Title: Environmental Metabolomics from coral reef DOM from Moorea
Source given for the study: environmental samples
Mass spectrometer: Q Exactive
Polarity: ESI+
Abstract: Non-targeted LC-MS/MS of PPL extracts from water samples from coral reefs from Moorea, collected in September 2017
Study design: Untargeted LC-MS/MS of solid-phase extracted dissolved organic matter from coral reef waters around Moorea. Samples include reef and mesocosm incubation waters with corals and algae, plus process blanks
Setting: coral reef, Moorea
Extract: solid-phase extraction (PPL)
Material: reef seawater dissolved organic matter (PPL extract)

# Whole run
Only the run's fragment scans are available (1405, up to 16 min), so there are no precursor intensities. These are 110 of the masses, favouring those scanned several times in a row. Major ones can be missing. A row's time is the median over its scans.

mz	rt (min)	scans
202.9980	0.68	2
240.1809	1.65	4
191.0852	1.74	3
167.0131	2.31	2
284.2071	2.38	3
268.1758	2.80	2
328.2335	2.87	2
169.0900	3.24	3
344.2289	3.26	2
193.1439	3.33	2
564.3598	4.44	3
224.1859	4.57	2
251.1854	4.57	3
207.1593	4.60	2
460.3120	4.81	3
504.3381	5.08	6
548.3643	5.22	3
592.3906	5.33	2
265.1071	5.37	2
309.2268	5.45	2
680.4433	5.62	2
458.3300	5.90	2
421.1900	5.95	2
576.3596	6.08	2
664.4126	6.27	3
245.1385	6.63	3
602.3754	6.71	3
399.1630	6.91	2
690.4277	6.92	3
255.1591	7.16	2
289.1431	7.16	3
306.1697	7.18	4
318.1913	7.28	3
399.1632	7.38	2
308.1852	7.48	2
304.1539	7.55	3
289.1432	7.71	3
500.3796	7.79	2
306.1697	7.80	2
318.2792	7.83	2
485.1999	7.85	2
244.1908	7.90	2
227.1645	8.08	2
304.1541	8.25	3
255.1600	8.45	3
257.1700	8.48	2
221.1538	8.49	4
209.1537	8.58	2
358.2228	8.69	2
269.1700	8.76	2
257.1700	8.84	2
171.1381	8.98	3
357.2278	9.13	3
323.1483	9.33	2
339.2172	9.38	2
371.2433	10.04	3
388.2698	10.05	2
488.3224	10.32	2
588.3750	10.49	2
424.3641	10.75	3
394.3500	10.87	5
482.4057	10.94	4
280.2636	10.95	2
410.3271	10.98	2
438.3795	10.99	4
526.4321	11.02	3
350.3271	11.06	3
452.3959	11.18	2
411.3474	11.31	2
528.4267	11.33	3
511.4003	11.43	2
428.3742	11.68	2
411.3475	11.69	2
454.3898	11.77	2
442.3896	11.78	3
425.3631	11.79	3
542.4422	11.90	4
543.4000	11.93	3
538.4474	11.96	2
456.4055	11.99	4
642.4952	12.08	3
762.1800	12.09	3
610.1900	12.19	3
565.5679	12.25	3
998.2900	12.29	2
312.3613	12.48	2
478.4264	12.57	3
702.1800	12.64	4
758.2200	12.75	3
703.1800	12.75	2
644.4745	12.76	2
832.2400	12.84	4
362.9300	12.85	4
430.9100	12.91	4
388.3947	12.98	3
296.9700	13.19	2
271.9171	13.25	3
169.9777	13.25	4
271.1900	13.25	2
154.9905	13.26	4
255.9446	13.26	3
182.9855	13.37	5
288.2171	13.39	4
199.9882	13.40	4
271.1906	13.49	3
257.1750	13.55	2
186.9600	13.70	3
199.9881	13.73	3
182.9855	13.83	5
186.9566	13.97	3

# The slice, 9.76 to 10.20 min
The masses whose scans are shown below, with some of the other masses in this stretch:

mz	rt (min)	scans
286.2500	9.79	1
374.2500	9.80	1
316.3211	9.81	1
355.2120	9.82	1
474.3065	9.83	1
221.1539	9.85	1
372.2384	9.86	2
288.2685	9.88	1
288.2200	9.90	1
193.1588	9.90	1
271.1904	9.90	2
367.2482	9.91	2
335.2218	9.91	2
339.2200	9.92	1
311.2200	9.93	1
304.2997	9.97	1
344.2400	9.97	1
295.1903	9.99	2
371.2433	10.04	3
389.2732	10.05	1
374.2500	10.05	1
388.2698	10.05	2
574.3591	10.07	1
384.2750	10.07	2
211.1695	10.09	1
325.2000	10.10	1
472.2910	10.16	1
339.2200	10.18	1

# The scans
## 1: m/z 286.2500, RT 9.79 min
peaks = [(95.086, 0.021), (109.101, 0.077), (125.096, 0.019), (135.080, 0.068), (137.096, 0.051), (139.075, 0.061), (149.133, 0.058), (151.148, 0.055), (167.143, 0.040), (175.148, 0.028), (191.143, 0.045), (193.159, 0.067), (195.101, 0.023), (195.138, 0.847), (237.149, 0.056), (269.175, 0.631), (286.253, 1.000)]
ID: Small ions: 151.148 C11H19+, 149.133 C11H17+, 109.101 C8H13+. Formula: undetermined. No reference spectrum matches.

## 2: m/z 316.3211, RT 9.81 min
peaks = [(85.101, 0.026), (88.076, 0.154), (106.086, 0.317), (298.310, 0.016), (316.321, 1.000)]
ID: Ion formula C19H42NO2+; adduct and structure open.
Peak formulas, by exact mass: 316.321: C19H42NO2+ (precursor) | 298.310: C19H40NO+ (loss of H2O) | 85.101: C6H13+

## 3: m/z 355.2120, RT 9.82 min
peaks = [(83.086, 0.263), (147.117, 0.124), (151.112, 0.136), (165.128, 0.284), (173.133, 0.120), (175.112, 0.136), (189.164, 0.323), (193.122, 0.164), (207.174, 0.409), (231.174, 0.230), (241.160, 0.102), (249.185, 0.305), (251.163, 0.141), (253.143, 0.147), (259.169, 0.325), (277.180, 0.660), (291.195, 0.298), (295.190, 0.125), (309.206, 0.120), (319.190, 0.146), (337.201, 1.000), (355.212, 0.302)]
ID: Ion formula C19H31O6+; adduct and structure open.
Peak formulas, by exact mass: 355.212: C19H31O6+ (precursor) | 337.201: C19H29O5+ (loss of H2O) | 319.190: C19H27O4+ (loss of 2 H2O) | 309.206: C18H29O4+ (loss of CH2O2) | 295.190: C17H27O4+ (loss of C2H4O2) | 291.195: C18H27O3+ (loss of CH2O2 + H2O) | 277.180: C17H25O3+ (loss of C2H6O3) | 259.169: C17H23O2+ | 253.143: C14H21O4+ | 249.185: C16H25O2+ | 231.174: C16H23O+ | 207.174: C14H23O+ | 193.122: C12H17O2+ | 189.164: C14H21+ | 175.112: C12H15O+ | 173.133: C13H17+ | 165.128: C11H17O+ | 151.112: C10H15O+ | 147.117: C11H15+ | 83.086: C6H11+

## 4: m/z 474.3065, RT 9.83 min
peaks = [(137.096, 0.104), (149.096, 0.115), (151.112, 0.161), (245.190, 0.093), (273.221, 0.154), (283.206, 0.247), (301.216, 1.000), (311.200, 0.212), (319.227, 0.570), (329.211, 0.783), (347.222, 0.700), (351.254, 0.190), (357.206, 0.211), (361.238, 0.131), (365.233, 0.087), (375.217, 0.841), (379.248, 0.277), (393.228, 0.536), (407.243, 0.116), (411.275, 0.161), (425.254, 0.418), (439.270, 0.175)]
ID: Likely formula C24H40O8 ([M+NH4]+, ion C24H44NO8+).
Peak formulas, by exact mass: 439.270: C24H39O7+ (loss of H2O + NH3) | 425.254: C23H37O7+ | 411.275: C23H39O6+ (loss of CH5NO2) | 407.243: C23H35O6+ | 393.228: C22H33O6+ | 379.248: C22H35O5+ | 375.217: C22H31O5+ | 365.233: C21H33O5+ | 361.238: C22H33O4+ | 357.206: C22H29O4+ | 351.254: C21H35O4+ | 347.222: C21H31O4+ | 329.211: C21H29O3+ | 311.200: C21H27O2+ | 245.190: C17H25O+ | 151.112: C10H15O+ | 149.096: C10H13O+ | 137.096: C9H13O+

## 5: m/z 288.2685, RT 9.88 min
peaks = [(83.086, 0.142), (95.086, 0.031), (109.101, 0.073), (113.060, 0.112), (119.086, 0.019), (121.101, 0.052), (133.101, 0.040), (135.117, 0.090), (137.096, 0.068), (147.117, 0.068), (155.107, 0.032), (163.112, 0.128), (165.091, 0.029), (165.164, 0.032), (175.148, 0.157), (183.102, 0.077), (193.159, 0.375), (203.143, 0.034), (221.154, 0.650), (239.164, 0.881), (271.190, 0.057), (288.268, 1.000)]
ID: Small ions: 147.117 C11H15+, 135.117 C10H15+, 121.101 C9H13+, 109.101 C8H13+, 83.086 C6H11+. Formula: undetermined. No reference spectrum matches.

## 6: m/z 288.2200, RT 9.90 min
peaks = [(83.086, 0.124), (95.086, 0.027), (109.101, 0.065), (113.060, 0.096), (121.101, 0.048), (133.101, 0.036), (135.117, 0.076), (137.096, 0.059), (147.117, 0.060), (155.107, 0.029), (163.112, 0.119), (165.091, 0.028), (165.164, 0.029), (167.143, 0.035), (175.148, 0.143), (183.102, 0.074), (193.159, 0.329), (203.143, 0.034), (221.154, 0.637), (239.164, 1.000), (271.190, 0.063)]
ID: Small ions: 109.101 C8H13+, 83.086 C6H11+. Formula: undetermined. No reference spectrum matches.

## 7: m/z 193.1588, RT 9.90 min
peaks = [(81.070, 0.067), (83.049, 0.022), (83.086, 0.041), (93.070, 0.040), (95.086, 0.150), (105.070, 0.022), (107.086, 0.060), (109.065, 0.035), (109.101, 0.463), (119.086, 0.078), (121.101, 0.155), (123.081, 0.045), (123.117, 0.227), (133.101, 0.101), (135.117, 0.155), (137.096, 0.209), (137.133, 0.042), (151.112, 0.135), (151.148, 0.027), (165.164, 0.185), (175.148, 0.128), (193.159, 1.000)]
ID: Level 3: related to the [M+H-H2O]+ ion of 3-(2-methylpropyl)-3a,4,5,6-tetrahydro-2-benzofuran-1(3h)-one, CC(C)CC1OC(=O)C2=CCCCC21, with +CH4 (+16.0313 Da). That gives C13H21O+. The formula is firmer than the structure.
Peak formulas, by exact mass: 193.159: C13H21O+ (precursor) | 175.148: C13H19+ (loss of H2O) | 165.164: C12H21+ (loss of CO) | 151.148: C11H19+ (loss of C2H2O) | 151.112: C10H15O+ (loss of C3H6) | 137.133: C10H17+ (loss of C3H4O) | 137.096: C9H13O+ (loss of C4H8) | 135.117: C10H15+ (loss of C3H6O) | 133.101: C10H13+ (loss of C3H8O) | 123.117: C9H15+ (loss of C4H6O) | 123.081: C8H11O+ (loss of C5H10) | 121.101: C9H13+ (loss of C4H8O) | 119.086: C9H11+ (loss of C4H10O) | 109.101: C8H13+ (loss of C5H8O) | 109.065: C7H9O+ (loss of C6H12) | 107.086: C8H11+ (loss of C5H10O) | 105.070: C8H9+ (loss of C5H12O) | 95.086: C7H11+ (loss of C6H10O) | 93.070: C7H9+ | 83.086: C6H11+ | 83.049: C5H7O+ | 81.070: C6H9+

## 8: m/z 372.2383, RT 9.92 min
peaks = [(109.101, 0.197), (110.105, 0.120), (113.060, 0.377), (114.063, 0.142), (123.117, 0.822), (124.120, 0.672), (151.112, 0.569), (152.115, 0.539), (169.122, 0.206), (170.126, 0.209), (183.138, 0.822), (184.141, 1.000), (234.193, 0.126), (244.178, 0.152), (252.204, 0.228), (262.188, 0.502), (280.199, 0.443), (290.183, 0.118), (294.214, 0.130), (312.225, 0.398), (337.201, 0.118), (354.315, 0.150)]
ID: Best ion formula, uncertain: C19H34NO6+.

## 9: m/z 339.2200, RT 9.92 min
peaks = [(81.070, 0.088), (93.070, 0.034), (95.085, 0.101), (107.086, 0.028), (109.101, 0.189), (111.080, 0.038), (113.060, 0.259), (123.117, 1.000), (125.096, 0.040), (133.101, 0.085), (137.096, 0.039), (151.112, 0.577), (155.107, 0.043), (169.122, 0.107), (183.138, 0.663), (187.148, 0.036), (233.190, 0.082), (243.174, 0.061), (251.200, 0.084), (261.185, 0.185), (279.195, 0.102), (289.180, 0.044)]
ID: Small ions: 151.112 C10H15O+, 133.101 C10H13+, 123.117 C9H15+, 113.060 C6H9O2+, 109.101 C8H13+, 95.085 C7H11+, 81.070 C6H9+. Candidate ion formulas, none certain: C16H35O5S+ 0.09. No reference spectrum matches.

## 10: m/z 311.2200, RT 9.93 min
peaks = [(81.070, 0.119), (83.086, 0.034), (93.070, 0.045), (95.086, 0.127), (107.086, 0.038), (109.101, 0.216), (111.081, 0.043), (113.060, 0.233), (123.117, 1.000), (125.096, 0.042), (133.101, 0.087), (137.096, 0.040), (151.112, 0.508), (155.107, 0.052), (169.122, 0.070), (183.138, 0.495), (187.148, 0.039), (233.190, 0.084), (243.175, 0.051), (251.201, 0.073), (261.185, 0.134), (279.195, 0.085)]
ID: Small ions: 169.122 C10H17O2+, 155.107 C9H15O2+, 151.112 C10H15O+, 133.101 C10H13+, 123.117 C9H15+, 113.060 C6H9O2+, 109.101 C8H13+, 95.086 C7H11+, 81.070 C6H9+. Candidate ion formulas, none certain: C16H32NaO4+ 0.09. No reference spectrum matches.

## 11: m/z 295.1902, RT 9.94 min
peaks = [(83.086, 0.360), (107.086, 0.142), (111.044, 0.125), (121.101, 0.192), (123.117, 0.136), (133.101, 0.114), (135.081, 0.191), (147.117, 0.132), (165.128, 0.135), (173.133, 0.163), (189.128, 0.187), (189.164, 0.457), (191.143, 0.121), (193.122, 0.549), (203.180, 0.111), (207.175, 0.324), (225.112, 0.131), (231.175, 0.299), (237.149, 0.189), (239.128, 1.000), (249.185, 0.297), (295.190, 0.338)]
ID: Best ion formula, uncertain: C17H27O4+.
Peak formulas, by exact mass: 295.190: C17H27O4+ (precursor) | 249.185: C16H25O2+ (loss of CH2O2) | 239.128: C13H19O4+ (loss of C4H8) | 237.149: C14H21O3+ (loss of C3H6O) | 231.175: C16H23O+ (loss of CH2O2 + H2O) | 225.112: C12H17O4+ (loss of C5H10) | 207.175: C14H23O+ (loss of C3H4O3) | 203.180: C15H23+ (loss of C2H4O4) | 193.122: C12H17O2+ | 191.143: C13H19O+ | 189.164: C14H21+ | 189.128: C13H17O+ | 173.133: C13H17+ | 165.128: C11H17O+ | 147.117: C11H15+ | 135.081: C9H11O+ | 133.101: C10H13+ | 123.117: C9H15+ | 121.101: C9H13+ | 111.044: C6H7O2+ | 107.086: C8H11+ | 83.086: C6H11+

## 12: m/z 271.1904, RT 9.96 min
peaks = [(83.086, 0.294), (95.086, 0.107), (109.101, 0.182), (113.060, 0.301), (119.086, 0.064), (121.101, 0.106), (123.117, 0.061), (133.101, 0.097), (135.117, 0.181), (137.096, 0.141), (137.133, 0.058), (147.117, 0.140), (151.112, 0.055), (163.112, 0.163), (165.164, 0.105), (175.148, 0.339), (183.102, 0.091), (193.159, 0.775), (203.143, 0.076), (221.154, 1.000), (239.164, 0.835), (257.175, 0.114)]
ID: Likely formula C15H26O4 ([M+H]+, ion C15H27O4+).
Peak formulas, by exact mass: 257.175: C14H25O4+ (loss of CH2) | 239.164: C14H23O3+ (loss of CH4O) | 221.154: C14H21O2+ | 203.143: C14H19O+ | 193.159: C13H21O+ (loss of C2H6O3) | 183.102: C10H15O3+ (loss of C5H12O) | 175.148: C13H19+ | 165.164: C12H21+ | 151.112: C10H15O+ | 147.117: C11H15+ | 137.133: C10H17+ | 137.096: C9H13O+ | 135.117: C10H15+ | 133.101: C10H13+ | 123.117: C9H15+ | 121.101: C9H13+ | 119.086: C9H11+ | 113.060: C6H9O2+ | 109.101: C8H13+ | 95.086: C7H11+ | 83.086: C6H11+

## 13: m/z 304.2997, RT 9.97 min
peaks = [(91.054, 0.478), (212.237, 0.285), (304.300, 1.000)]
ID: Benzododecinium, CCCCCCCCCCCC[N+](C)(C)Cc1ccccc1 or a close isomer (C21H38N, [M]+). Likely class: Benzene and substituted derivatives.
Peak formulas, by exact mass: 304.300: C21H38N+ (precursor) | 212.237: C14H30N+ (loss of C7H8) | 91.054: C7H7+

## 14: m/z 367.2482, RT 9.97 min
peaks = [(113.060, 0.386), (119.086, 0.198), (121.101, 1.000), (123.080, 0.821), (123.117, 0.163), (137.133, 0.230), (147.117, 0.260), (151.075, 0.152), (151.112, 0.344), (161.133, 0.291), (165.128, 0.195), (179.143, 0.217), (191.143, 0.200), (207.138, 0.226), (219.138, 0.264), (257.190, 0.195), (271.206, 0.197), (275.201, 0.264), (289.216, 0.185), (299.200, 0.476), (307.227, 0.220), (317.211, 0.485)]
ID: Ion formula C21H35O5+; adduct and structure open.
Peak formulas, by exact mass: 317.211: C20H29O3+ | 307.227: C19H31O3+ (loss of C2H4O2) | 299.200: C20H27O2+ | 289.216: C19H29O2+ (loss of C2H6O3) | 275.201: C18H27O2+ (loss of C3H8O3) | 271.206: C19H27O+ | 257.190: C18H25O+ | 219.138: C14H19O2+ | 207.138: C13H19O2+ | 191.143: C13H19O+ | 179.143: C12H19O+ | 165.128: C11H17O+ | 161.133: C12H17+ | 151.112: C10H15O+ | 151.075: C9H11O2+ | 147.117: C11H15+ | 137.133: C10H17+ | 123.117: C9H15+ | 123.080: C8H11O+ | 121.101: C9H13+ | 119.086: C9H11+ | 113.060: C6H9O2+

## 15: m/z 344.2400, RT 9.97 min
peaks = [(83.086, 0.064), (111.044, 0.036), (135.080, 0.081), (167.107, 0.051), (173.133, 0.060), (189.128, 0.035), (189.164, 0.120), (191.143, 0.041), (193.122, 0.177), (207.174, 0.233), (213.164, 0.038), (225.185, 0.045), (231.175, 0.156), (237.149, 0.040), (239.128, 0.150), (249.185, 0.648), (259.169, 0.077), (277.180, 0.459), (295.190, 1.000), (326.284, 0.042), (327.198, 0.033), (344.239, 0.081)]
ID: Small ions: 173.133 C13H17+, 135.080 C9H11O+, 83.086 C6H11+. Formula: undetermined. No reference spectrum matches.

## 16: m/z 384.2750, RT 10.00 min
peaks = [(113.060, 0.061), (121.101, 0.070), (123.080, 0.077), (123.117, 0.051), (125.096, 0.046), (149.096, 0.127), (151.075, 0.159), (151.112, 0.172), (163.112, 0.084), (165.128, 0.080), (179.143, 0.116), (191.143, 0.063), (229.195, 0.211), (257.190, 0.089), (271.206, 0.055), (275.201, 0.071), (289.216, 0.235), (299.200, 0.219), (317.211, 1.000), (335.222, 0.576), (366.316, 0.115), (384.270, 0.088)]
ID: Likely formula C21H34O5 ([M+NH4]+, ion C21H38NO5+).
Peak formulas, by exact mass: 335.222: C20H31O4+ | 317.211: C20H29O3+ | 299.200: C20H27O2+ | 289.216: C19H29O2+ | 275.201: C18H27O2+ | 271.206: C19H27O+ | 257.190: C18H25O+ | 191.143: C13H19O+ | 179.143: C12H19O+ | 165.128: C11H17O+ | 163.112: C11H15O+ | 151.112: C10H15O+ | 151.075: C9H11O2+ | 149.096: C10H13O+ | 125.096: C8H13O+ | 123.117: C9H15+ | 123.080: C8H11O+ | 121.101: C9H13+ | 113.060: C6H9O2+

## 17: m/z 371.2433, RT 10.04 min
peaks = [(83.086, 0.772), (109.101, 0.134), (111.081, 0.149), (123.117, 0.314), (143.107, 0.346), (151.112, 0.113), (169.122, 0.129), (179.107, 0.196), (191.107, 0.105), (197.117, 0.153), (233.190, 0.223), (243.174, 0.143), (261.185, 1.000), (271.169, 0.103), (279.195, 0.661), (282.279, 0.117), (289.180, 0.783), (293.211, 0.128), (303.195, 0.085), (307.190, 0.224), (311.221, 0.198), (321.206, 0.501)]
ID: Likely formula C20H34O6 ([M+H]+, ion C20H35O6+).
Peak formulas, by exact mass: 321.206: C19H29O4+ | 311.221: C18H31O4+ (loss of C2H4O2) | 307.190: C18H27O4+ | 303.195: C19H27O3+ | 293.211: C18H29O3+ (loss of C2H6O3) | 289.180: C18H25O3+ | 279.195: C17H27O3+ (loss of C3H8O3) | 271.169: C18H23O2+ | 261.185: C17H25O2+ | 243.174: C17H23O+ | 233.190: C16H25O+ | 197.117: C11H17O3+ | 191.107: C12H15O2+ | 179.107: C11H15O2+ | 169.122: C10H17O2+ | 151.112: C10H15O+ | 143.107: C8H15O2+ | 123.117: C9H15+ | 111.081: C7H11O+ | 109.101: C8H13+ | 83.086: C6H11+

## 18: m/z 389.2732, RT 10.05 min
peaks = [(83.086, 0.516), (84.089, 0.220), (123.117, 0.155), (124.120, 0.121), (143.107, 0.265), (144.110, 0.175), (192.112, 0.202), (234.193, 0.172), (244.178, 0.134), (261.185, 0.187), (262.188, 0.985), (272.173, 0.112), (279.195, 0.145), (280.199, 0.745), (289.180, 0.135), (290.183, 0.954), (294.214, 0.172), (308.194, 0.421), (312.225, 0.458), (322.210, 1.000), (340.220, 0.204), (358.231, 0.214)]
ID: Losses from the precursor: CH5N to 358.231. Small ions: 143.107 C8H15O2+, 123.117 C9H15+, 83.086 C6H11+. Formula: undetermined. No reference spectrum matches.

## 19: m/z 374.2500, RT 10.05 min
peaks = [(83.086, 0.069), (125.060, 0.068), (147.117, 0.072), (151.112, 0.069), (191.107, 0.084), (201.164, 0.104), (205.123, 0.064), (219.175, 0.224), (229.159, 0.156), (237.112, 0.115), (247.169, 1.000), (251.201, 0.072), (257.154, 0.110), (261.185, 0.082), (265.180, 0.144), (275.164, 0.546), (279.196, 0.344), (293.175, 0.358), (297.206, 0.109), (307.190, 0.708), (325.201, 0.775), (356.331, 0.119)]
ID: Small ions: 151.112 C10H15O+, 147.117 C11H15+, 125.060 C7H9O2+, 83.086 C6H11+. Formula: undetermined. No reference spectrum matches.

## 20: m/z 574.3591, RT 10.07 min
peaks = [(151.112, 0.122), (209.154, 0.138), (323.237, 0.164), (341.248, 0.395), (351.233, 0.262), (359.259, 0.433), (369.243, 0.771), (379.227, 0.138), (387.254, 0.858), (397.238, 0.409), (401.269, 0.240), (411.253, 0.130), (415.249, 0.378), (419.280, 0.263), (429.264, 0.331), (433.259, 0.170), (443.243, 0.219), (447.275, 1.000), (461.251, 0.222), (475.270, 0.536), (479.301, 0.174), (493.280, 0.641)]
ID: Best ion formula, uncertain: C29H52NO10+. Some main peaks are unassigned, so the spectrum may be mixed.

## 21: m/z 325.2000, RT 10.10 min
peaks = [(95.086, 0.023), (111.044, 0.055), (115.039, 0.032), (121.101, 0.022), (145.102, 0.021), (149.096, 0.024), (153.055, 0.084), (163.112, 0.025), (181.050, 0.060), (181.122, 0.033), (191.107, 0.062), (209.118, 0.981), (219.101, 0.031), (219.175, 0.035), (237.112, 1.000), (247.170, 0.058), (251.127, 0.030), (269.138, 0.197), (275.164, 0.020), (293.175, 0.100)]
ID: Likely formula C18H28O5 ([M+H]+, ion C18H29O5+).
Peak formulas, by exact mass: 293.175: C17H25O4+ (loss of CH4O) | 269.138: C14H21O5+ (loss of C4H8) | 247.170: C16H23O2+ (loss of C2H6O3) | 237.112: C13H17O4+ (loss of C5H12O) | 209.118: C12H17O3+ | 191.107: C12H15O2+ | 181.050: C9H9O4+ | 153.055: C8H9O3+ | 111.044: C6H7O2+

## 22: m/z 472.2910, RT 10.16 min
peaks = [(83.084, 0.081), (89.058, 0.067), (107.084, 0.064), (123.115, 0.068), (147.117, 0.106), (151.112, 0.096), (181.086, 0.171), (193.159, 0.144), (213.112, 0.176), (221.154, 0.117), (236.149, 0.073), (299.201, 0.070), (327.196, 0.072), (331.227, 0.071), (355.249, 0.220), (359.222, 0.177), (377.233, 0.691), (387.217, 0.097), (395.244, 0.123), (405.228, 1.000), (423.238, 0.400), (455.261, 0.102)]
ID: Likely formula C24H38O8 ([M+NH4]+, ion C24H42NO8+).
Peak formulas, by exact mass: 423.238: C23H35O7+ | 405.228: C23H33O6+ | 395.244: C22H35O6+ (loss of C2H7NO2) | 387.217: C23H31O5+ | 377.233: C22H33O5+ | 359.222: C22H31O4+ | 355.249: C20H35O5+ | 331.227: C21H31O3+ | 327.196: C21H27O3+ | 236.149: C10H22NO5+ | 221.154: C14H21O2+ | 213.112: C11H17O4+ | 193.159: C13H21O+ | 181.086: C10H13O3+ | 151.112: C10H15O+ | 147.117: C11H15+

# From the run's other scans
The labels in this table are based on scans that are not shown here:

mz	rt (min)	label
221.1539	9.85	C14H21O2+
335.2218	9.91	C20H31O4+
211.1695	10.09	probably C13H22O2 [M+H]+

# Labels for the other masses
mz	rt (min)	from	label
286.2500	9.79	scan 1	unlabelled
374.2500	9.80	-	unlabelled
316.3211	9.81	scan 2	C19H42NO2+
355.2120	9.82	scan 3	C19H31O6+
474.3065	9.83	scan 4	probably C24H40O8 [M+NH4]+
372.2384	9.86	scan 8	tentatively C19H34NO6+
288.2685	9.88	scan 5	unlabelled
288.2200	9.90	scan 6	unlabelled
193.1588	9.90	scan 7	C13H21O+
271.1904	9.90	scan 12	probably C15H26O4 [M+H]+
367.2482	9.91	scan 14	C21H35O5+
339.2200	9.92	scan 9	unlabelled
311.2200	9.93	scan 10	unlabelled
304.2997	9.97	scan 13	Benzododecinium or an isomer, C21H38N [M]+, usually a lab contaminant
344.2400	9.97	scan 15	unlabelled
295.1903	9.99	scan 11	tentatively C17H27O4+
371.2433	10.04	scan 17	probably C20H34O6 [M+H]+
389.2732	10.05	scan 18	unlabelled
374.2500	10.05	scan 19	unlabelled
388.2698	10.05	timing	probably [M+NH4]+ of the molecule that gives 371.2433 (C20H34O6)
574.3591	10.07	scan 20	tentatively C29H52NO10+ (the spectrum may be mixed)
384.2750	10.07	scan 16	probably C21H34O5 [M+NH4]+
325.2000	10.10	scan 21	probably C18H28O5 [M+H]+
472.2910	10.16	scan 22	probably C24H38O8 [M+NH4]+
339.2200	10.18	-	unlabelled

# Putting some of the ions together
- At 10.04 min, 2 masses probably come from one molecule, C20H34O6: 371.2433 [M+H]+ and 388.2698 [M+NH4]+.